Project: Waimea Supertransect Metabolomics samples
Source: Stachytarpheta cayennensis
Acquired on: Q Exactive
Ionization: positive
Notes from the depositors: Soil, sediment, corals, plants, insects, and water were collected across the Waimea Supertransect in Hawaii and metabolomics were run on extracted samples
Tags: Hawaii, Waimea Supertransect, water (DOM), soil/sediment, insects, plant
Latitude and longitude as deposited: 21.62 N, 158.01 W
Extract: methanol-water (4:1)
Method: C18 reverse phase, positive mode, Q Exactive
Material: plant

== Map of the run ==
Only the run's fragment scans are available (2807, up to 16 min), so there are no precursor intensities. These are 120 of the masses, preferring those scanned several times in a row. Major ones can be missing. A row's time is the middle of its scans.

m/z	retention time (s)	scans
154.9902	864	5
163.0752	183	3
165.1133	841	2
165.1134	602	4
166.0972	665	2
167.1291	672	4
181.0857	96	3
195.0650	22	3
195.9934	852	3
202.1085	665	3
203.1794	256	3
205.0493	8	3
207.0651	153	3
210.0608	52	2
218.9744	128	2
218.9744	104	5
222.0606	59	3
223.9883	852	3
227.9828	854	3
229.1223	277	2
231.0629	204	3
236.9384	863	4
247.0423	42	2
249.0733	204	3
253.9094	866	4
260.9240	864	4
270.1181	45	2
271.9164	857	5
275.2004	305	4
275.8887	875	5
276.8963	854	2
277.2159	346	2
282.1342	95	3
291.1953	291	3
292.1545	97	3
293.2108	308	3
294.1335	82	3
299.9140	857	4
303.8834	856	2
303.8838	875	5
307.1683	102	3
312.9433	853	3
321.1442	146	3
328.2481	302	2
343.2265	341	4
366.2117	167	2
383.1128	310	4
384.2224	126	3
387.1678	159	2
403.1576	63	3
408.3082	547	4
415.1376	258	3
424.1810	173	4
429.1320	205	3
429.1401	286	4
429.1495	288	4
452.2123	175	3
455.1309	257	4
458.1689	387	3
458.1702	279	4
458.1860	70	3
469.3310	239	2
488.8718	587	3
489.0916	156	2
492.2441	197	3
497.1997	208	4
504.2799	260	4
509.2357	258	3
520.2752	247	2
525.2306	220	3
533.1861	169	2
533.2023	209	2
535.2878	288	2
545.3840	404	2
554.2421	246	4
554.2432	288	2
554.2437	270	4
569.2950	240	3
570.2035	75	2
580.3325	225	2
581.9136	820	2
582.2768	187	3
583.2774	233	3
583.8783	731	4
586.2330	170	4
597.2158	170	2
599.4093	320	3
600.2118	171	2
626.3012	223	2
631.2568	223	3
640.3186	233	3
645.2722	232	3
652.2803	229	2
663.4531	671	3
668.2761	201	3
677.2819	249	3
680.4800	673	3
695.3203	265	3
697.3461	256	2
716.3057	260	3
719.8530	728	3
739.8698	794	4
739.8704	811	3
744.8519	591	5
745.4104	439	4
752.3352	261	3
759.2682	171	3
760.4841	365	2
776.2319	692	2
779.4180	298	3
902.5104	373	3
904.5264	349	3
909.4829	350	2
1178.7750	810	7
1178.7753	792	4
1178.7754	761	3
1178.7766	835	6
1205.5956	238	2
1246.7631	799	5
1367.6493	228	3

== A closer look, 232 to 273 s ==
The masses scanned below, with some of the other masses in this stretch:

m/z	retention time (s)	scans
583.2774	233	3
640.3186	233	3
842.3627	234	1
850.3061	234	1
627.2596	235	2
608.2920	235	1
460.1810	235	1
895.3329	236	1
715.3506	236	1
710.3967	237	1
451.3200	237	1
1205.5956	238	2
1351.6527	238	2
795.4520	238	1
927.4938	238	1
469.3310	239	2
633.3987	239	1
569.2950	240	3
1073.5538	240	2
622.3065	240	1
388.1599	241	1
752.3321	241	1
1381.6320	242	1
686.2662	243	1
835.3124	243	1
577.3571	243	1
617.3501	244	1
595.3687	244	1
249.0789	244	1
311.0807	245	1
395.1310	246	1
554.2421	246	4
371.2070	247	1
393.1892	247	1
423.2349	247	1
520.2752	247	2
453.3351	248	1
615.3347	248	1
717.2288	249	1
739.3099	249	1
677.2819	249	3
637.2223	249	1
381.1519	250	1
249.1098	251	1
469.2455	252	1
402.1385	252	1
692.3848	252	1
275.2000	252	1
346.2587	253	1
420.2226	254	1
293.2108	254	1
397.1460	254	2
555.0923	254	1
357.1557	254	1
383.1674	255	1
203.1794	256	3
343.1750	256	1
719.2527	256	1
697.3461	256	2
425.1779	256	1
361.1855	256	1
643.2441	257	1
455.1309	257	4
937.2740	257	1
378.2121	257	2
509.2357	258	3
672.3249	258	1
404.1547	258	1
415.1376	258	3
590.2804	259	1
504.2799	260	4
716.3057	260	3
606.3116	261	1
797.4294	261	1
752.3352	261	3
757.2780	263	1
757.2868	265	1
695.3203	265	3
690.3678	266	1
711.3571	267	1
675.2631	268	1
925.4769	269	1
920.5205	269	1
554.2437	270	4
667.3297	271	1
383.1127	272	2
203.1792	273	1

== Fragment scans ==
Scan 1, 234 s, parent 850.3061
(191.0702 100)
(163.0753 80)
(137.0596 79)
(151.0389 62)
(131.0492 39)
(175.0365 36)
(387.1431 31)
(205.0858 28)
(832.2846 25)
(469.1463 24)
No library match. Formula: undetermined.

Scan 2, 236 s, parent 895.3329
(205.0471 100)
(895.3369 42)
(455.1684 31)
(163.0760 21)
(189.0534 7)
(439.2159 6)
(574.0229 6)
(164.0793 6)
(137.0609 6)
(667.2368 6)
Ion formula probably C44H56NaO18+.
Assigned peaks:
895.3369: C44H56NaO18+ precursor
667.2368: C33H40NaO13+
455.1684: C23H28NaO8+
439.2159: C17H36NaO11+
205.0471: C9H10NaO4+
189.0534: C9H10NaO3+
163.0760: C10H11O2+
137.0609: C8H9O2+

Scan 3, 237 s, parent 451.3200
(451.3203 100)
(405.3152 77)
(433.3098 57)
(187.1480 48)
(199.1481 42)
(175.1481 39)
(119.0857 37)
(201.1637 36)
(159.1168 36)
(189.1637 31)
[M+H]+ of Dysolenticin B (C30H42O3); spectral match. CC(C)=CC1C=C(C2CCC3(C)C4=CCC5C(C)(C)C(=O)CCC5(C)C4CCC23C)C(=O)O1.
Assigned peaks:
451.3203: C30H43O3+ precursor
433.3098: C30H41O2+ loss of H2O
405.3152: C29H41O+ loss of CH2O2
201.1637: C15H21+
199.1481: C15H19+
189.1637: C14H21+
187.1480: C14H19+
175.1481: C13H19+
159.1168: C12H15+
119.0857: C9H11+

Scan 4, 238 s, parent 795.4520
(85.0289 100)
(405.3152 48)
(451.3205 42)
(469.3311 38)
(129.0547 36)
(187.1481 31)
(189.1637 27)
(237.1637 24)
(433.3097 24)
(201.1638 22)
Likely formula C42H66O14 ([M+H]+, ion C42H67O14+).
Assigned peaks:
469.3311: C30H45O4+
451.3205: C30H43O3+
433.3097: C30H41O2+
405.3152: C29H41O+
237.1637: C18H21+
201.1638: C15H21+
189.1637: C14H21+
187.1481: C14H19+
129.0547: C6H9O3+
85.0289: C4H5O2+

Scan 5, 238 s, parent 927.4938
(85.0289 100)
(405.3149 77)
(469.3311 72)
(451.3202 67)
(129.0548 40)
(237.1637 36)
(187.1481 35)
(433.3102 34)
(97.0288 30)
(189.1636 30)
Ion formula C47H75O18+; adduct and structure open.
Assigned peaks:
469.3311: C30H45O4+
451.3202: C30H43O3+
433.3102: C30H41O2+
405.3149: C29H41O+
237.1637: C18H21+
189.1636: C14H21+
187.1481: C14H19+
129.0548: C6H9O3+
97.0288: C5H5O2+
85.0289: C4H5O2+

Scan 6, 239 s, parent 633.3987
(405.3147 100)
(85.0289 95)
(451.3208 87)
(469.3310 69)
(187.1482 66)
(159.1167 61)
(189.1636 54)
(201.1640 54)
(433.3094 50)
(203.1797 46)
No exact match. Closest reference: 3-(Hexopyranosyloxy)-2,6,23-trihydroxyolean-12-en-28-oic acid, CC1(C)CCC2(C(=O)O)CCC3(C)C(=CCC4C5(C)CC(O)C(OC6OC(CO)C(O)C(O)C6O)C(C)(CO)C5C(O)CC43C)C2C1 ([M+H]+ 667.4052), shifted by -34.0055 (-H2O2). So [M+H]+ of C36H56O9. The formula is firmer than the structure.
Assigned peaks:
469.3310: C30H45O4+
451.3208: C30H43O3+
405.3147: C29H41O+
203.1797: C15H23+
201.1640: C15H21+
189.1636: C14H21+
187.1482: C14H19+
159.1167: C12H15+

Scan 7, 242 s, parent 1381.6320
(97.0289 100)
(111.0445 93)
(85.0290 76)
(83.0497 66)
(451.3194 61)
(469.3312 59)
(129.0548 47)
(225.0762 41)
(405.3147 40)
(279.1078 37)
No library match. Formula: undetermined. Small ions: 129.0548 C6H9O3+, 111.0445 C6H7O2+, 97.0289 C5H5O2+, 85.0290 C4H5O2+, 83.0497 C5H7O+.

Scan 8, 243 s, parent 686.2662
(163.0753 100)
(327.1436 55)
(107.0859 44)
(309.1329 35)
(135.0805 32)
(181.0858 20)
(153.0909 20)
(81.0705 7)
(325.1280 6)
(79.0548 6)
Likely formula C31H40O16 ([M+NH4]+, ion C31H44NO16+).
Assigned peaks:
327.1436: C16H23O7+
325.1280: C16H21O7+
309.1329: C16H21O6+
181.0858: C10H13O3+
163.0753: C10H11O2+
153.0909: C9H13O2+
135.0805: C9H11O+
107.0859: C8H11+
81.0705: C6H9+
79.0548: C6H7+

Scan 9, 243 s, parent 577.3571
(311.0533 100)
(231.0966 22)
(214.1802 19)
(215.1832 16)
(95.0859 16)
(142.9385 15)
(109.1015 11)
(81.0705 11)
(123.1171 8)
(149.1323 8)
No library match. Formula: undetermined. Small ions: 149.1323 C11H17+, 123.1171 C9H15+, 109.1015 C8H13+, 95.0859 C7H11+, 81.0705 C6H9+.

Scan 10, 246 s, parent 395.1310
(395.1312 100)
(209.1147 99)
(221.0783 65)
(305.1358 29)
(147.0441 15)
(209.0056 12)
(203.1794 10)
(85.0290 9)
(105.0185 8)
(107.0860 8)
Likely formula C17H24O9 ([M+Na]+, ion C17H24NaO9+).
Assigned peaks:
395.1312: C17H24NaO9+ precursor
305.1358: C15H22NaO5+ loss of C2H2O4
221.0783: C10H14NaO4+
209.1147: C10H18NaO3+
209.0056: C7H6NaO6+
147.0441: C9H7O2+
107.0860: C8H11+
105.0185: C3H5O4+
85.0290: C4H5O2+

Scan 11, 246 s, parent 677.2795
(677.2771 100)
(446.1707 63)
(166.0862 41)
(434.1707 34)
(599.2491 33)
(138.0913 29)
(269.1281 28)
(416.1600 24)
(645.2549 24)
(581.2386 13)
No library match. Formula: undetermined. Losses from the precursor: CH4O to 645.2549. Small ions: 138.0913 C8H12NO+.

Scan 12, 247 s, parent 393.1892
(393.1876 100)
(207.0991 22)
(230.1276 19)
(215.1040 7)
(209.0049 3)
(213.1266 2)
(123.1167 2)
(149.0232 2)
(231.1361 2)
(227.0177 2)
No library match. Formula: undetermined. Small ions: 149.0232 C8H5O3+, 123.1167 C9H15+.

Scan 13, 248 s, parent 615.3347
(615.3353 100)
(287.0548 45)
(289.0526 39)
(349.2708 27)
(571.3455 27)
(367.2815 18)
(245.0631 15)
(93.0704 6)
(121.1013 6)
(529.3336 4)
Likely formula C29H52O12 ([M+Na]+, ion C29H52NaO12+).
Assigned peaks:
615.3353: C29H52NaO12+ precursor
571.3455: C28H52NaO10+ loss of CO2
367.2815: C20H40NaO4+
349.2708: C20H38NaO3+
289.0526: C9H14NaO9+
287.0548: C15H11O6+
245.0631: C8H14NaO7+
121.1013: C9H13+
93.0704: C7H9+

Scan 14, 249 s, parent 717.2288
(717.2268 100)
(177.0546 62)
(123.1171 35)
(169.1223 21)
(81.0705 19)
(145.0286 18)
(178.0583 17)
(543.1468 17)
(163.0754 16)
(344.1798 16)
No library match. Formula: undetermined. Small ions: 169.1223 C10H17O2+, 123.1171 C9H15+, 81.0705 C6H9+.

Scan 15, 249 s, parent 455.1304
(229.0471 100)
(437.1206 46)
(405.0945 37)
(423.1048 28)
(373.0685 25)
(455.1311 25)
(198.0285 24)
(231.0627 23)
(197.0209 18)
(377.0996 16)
Ion formula probably C22H24NaO9+.
Assigned peaks:
455.1311: C22H24NaO9+ precursor
437.1206: C22H22NaO8+ loss of H2O
423.1048: C21H20NaO8+ loss of CH4O
377.0996: C20H18NaO6+ loss of C2H6O3
231.0627: C11H12NaO4+
229.0471: C11H10NaO4+
198.0285: C10H7NaO3+•
197.0209: C10H6NaO3+

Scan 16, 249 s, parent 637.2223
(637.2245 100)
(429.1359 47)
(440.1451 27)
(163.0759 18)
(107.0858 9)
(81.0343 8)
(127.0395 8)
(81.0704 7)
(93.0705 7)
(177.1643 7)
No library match. Formula: undetermined. Small ions: 127.0395 C6H7O3+, 107.0858 C8H11+, 93.0705 C7H9+, 81.0704 C6H9+.

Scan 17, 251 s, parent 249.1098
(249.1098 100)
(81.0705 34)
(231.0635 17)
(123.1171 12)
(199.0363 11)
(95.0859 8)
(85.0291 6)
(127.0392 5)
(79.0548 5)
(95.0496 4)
Ion formula probably C12H18NaO4+. This scan alone may not settle the call.
Assigned peaks:
249.1098: C12H18NaO4+ precursor
127.0392: C6H7O3+
123.1171: C9H15+
95.0859: C7H11+
95.0496: C6H7O+
85.0291: C4H5O2+
81.0705: C6H9+
79.0548: C6H7+

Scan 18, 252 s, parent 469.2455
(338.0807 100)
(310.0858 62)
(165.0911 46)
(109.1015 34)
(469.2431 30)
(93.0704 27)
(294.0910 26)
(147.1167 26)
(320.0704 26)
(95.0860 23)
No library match. Formula: undetermined. Small ions: 147.1167 C11H15+, 109.1015 C8H13+, 95.0860 C7H11+, 93.0704 C7H9+.

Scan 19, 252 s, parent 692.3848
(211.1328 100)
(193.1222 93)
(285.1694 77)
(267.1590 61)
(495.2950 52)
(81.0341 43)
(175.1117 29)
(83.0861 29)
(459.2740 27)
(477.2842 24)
Probably MGDG 24:4;O4, C33H54O14, as [M+NH4]+.
Assigned peaks:
495.2950: C27H43O8+
285.1694: C15H25O5+
267.1590: C15H23O4+
211.1328: C12H19O3+
193.1222: C12H17O2+
175.1117: C12H15O+
83.0861: C6H11+
81.0341: C5H5O+

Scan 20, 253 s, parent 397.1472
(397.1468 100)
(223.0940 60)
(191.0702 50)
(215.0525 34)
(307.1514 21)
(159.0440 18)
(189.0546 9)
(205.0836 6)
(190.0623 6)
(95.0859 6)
Likely formula C17H26O9 ([M+Na]+, ion C17H26NaO9+).
Assigned peaks:
397.1468: C17H26NaO9+ precursor
307.1514: C15H24NaO5+ loss of C2H2O4
223.0940: C10H16NaO4+
215.0525: C7H12NaO6+
205.0836: C10H14NaO3+
191.0702: C11H11O3+
189.0546: C11H9O3+
159.0440: C10H7O2+
95.0859: C7H11+

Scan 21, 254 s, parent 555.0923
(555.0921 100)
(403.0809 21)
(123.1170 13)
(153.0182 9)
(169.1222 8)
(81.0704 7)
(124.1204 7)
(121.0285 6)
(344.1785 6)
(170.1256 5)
Likely formula C30H18O11 ([M+H]+, ion C30H19O11+).

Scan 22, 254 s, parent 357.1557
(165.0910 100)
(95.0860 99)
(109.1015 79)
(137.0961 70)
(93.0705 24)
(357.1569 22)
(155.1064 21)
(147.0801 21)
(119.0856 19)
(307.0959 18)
Ion formula probably C17H25O8+. This ion alone may not settle the call.
Assigned peaks:
357.1569: C17H25O8+ precursor
165.0910: C10H13O2+
155.1064: C9H15O2+
147.0801: C10H11O+
137.0961: C9H13O+
119.0856: C9H11+
109.1015: C8H13+
95.0860: C7H11+
93.0705: C7H9+

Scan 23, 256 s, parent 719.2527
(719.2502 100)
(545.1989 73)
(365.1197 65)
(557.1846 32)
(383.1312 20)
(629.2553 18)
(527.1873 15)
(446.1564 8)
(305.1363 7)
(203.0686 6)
Likely formula C33H44O16 ([M+Na]+, ion C33H44NaO16+).
Assigned peaks:
719.2502: C33H44NaO16+ precursor
557.1846: C23H34NaO14+
545.1989: C26H34NaO11+
383.1312: C16H24NaO9+
305.1363: C15H22NaO5+
203.0686: C10H12NaO3+

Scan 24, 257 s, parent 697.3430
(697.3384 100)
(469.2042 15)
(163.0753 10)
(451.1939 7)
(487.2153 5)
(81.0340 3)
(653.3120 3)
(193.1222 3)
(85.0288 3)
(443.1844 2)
Ion formula probably C33H54NaO14+. This ion alone may not settle the call.
Assigned peaks:
697.3384: C33H54NaO14+ precursor
487.2153: C21H36NaO11+
469.2042: C21H34NaO10+
451.1939: C21H32NaO9+
193.1222: C12H17O2+
163.0753: C10H11O2+
85.0288: C4H5O2+
81.0340: C5H5O+

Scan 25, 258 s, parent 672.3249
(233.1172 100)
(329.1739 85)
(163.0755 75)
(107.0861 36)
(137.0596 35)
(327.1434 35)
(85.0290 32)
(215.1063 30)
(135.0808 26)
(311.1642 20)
Ion formula probably C32H50NO14+. This ion alone may not settle the call.
Assigned peaks:
327.1434: C16H23O7+
311.1642: C20H23O3+
233.1172: C14H17O3+
215.1063: C14H15O2+
163.0755: C10H11O2+
137.0596: C8H9O2+
135.0808: C9H11O+
107.0861: C8H11+
85.0290: C4H5O2+

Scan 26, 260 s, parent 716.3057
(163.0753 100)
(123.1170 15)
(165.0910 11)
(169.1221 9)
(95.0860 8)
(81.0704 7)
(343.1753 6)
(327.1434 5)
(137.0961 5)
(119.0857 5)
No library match. Ranked ion formulas (unconfirmed): C40H46NO11+, score 0.54. The first would be C40H45NO11 as [M+H]+. Assuming C40H46NO11+: fragments: 343.1753 C17H27O7+, 327.1434 C16H23O7+, 169.1221 C10H17O2+, 165.0910 C10H13O2+, 163.0753 C10H11O2+, 137.0961 C9H13O+, 123.1170 C9H15+, 119.0857 C9H11+, 95.0860 C7H11+, 81.0704 C6H9+.

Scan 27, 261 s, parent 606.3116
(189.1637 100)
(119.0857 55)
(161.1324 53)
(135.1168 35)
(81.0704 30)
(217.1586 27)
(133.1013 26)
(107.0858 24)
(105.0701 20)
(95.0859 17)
Ion formula probably C28H48NO13+.
Assigned peaks:
217.1586: C15H21O+
189.1637: C14H21+
161.1324: C12H17+
135.1168: C10H15+
133.1013: C10H13+
119.0857: C9H11+
107.0858: C8H11+
105.0701: C8H9+
95.0859: C7H11+
81.0704: C6H9+

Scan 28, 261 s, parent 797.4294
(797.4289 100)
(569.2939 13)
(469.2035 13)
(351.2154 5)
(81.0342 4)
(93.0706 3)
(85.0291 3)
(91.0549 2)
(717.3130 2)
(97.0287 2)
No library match. Formula: undetermined. Small ions: 97.0287 C5H5O2+, 91.0549 C7H7+. Possible markers: 91.0549 (benzyl or tropylium).

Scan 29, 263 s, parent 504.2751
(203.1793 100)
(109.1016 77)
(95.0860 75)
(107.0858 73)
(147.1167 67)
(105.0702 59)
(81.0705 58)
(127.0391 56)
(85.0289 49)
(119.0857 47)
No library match. Ranked ion formulas (unconfirmed): C31H38NO5+, score 0.28. Small ions: 147.1167 C11H15+, 127.0391 C6H7O3+, 119.0857 C9H11+, 109.1016 C8H13+, 107.0858 C8H11+, 105.0702 C8H9+, 95.0860 C7H11+, 85.0289 C4H5O2+, 81.0705 C6H9+.

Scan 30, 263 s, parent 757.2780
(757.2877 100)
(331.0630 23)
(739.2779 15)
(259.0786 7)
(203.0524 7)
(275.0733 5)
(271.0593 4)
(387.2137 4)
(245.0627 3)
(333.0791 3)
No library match. Formula: undetermined.

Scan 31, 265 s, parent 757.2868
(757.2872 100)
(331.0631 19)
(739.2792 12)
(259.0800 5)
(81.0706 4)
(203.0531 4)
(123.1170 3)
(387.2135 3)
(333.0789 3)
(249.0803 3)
Likely formula C33H50O18 ([M+Na]+, ion C33H50NaO18+).
Assigned peaks:
757.2872: C33H50NaO18+ precursor
739.2792: C33H48NaO17+ loss of H2O
387.2135: C21H32NaO5+
333.0789: C11H18NaO10+
331.0631: C11H16NaO10+
259.0800: C9H16NaO7+
203.0531: C6H12NaO6+
123.1170: C9H15+
81.0706: C6H9+

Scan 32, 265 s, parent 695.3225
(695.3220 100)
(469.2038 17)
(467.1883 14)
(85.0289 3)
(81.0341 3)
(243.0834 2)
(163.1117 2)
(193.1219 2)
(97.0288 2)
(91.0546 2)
Ion formula probably C33H52NaO14+.
Assigned peaks:
695.3220: C33H52NaO14+ precursor
469.2038: C21H34NaO10+
467.1883: C21H32NaO10+
243.0834: C9H16NaO6+
193.1219: C12H17O2+
163.1117: C11H15O+
97.0288: C5H5O2+
91.0546: C7H7+
85.0289: C4H5O2+
81.0341: C5H5O+

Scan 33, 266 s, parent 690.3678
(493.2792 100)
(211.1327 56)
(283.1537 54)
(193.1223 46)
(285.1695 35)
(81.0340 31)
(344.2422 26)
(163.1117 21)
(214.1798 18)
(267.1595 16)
Likely formula C33H52O14 ([M+NH4]+, ion C33H56NO14+).
Assigned peaks:
493.2792: C27H41O8+
285.1695: C15H25O5+
283.1537: C15H23O5+
267.1595: C15H23O4+
214.1798: C12H24NO2+
211.1327: C12H19O3+
193.1223: C12H17O2+
163.1117: C11H15O+
81.0340: C5H5O+

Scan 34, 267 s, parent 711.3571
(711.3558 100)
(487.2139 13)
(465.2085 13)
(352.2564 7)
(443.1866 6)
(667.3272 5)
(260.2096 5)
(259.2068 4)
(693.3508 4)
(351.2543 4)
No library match. Formula: undetermined.

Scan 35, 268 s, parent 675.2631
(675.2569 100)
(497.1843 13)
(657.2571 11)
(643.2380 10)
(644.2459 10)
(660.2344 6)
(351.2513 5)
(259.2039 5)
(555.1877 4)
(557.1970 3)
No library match. Formula: undetermined. Losses from the precursor: CH4O to 643.2380.

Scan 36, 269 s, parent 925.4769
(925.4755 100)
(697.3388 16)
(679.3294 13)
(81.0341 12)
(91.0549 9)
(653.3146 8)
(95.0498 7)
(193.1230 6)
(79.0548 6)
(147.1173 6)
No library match. Formula: undetermined. Small ions: 147.1173 C11H15+, 95.0498 C6H7O+, 81.0341 C5H5O+, 79.0548 C6H7+.

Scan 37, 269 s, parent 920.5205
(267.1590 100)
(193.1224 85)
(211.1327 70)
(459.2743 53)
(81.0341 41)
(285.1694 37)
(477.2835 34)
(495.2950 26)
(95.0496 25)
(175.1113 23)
Ion formula probably C45H78NO18+.
Assigned peaks:
495.2950: C27H43O8+
459.2743: C27H39O6+
285.1694: C15H25O5+
267.1590: C15H23O4+
211.1327: C12H19O3+
193.1224: C12H17O2+
175.1113: C12H15O+
95.0496: C6H7O+
81.0341: C5H5O+

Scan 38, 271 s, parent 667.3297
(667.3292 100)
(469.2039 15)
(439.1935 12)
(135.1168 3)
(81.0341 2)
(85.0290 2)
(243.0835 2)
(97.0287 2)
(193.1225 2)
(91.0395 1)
Likely formula C32H52O13 ([M+Na]+, ion C32H52NaO13+).
Assigned peaks:
667.3292: C32H52NaO13+ precursor
469.2039: C21H34NaO10+
439.1935: C20H32NaO9+
243.0835: C9H16NaO6+
193.1225: C12H17O2+
135.1168: C10H15+
97.0287: C5H5O2+
91.0395: C3H7O3+
85.0290: C4H5O2+
81.0341: C5H5O+

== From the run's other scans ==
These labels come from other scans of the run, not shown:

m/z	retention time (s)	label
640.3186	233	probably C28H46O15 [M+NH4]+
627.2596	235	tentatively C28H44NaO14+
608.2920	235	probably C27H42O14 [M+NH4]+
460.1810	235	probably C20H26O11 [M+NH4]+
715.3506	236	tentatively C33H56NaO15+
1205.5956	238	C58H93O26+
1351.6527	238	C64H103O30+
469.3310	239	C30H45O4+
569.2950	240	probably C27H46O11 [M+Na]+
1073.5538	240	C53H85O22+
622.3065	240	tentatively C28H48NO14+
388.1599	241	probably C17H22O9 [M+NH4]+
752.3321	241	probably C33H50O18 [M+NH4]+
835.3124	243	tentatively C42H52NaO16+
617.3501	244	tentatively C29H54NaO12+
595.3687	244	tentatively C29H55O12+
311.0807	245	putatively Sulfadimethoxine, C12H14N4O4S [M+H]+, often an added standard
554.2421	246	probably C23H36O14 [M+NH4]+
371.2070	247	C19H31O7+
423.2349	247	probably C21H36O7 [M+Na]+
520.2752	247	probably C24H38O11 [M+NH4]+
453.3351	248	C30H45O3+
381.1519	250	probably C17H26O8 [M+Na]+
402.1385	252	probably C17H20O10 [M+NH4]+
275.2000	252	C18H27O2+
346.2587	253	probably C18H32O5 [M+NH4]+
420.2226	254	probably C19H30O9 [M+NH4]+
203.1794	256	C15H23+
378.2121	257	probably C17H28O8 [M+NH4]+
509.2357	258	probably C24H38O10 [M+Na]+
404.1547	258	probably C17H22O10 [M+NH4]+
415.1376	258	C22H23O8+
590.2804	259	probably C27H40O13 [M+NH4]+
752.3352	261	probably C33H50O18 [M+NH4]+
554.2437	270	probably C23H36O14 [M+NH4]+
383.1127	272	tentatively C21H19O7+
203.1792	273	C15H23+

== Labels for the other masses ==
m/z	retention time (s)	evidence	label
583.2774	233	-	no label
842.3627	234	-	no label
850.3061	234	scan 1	no label
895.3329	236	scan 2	tentatively C44H56NaO18+
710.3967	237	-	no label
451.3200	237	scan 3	putatively Dysolenticin B, C30H42O3 [M+H]+
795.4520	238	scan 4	probably C42H66O14 [M+H]+
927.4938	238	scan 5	C47H75O18+
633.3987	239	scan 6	probably C36H56O9 [M+H]+
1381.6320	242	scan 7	no label
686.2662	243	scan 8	probably C31H40O16 [M+NH4]+
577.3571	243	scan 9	no label
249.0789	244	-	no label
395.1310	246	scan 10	probably C17H24O9 [M+Na]+
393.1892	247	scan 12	no label
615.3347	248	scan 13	probably C29H52O12 [M+Na]+
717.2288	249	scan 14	no label
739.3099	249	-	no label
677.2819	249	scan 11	no label
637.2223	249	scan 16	no label
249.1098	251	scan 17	tentatively C12H18NaO4+
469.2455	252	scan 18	no label
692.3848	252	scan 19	likely MGDG 24:4;O4, C33H54O14 [M+NH4]+
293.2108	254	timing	probably [M+H-2H2O]+ of the molecule that gives 346.2587 (C18H32O5)
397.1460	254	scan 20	probably C17H26O9 [M+Na]+
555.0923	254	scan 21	probably C30H18O11 [M+H]+
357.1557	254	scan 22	tentatively C17H25O8+
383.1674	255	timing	probably [M+Na]+ of the molecule that gives 378.2121 (C17H28O8)
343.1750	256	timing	probably [M+H-H2O]+ of the molecule that gives 378.2121 (C17H28O8)
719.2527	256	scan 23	probably C33H44O16 [M+Na]+
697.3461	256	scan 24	tentatively C33H54NaO14+
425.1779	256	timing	probably [M+Na]+ of the molecule that gives 420.2226 (C19H30O9)
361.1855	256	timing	probably [M+H]+ of the molecule that gives 378.2121 (C17H28O8)
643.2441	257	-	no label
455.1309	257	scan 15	tentatively C22H24NaO9+
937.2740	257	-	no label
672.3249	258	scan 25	tentatively C32H50NO14+
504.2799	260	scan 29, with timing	probably [M+NH4]+ of the molecule that gives 509.2357 (C24H38O10)
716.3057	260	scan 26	no label
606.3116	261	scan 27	tentatively C28H48NO13+
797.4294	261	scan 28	no label
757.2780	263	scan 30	no label
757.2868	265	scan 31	probably C33H50O18 [M+Na]+
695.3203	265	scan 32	tentatively C33H52NaO14+
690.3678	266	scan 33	probably C33H52O14 [M+NH4]+
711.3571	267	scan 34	no label
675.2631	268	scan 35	no label
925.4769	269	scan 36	no label
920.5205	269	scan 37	tentatively C45H78NO18+
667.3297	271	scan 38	probably C32H52O13 [M+Na]+

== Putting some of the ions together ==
- At 253 s, 2 masses probably come from one molecule, C18H32O5: 346.2587 [M+NH4]+ and 293.2108 [M+H-2H2O]+.
- At 254 s, 2 masses probably come from one molecule, C19H30O9: 420.2226 [M+NH4]+ and 425.1779 [M+Na]+.
- At 257 s, 4 masses probably come from one molecule, C17H28O8: 378.2121 [M+NH4]+, 361.1855 [M+H]+, 383.1674 [M+Na]+ and 343.1750 [M+H-H2O]+.
- At 258 s, 2 masses probably come from one molecule, C24H38O10: 509.2357 [M+Na]+ and 504.2799 [M+NH4]+.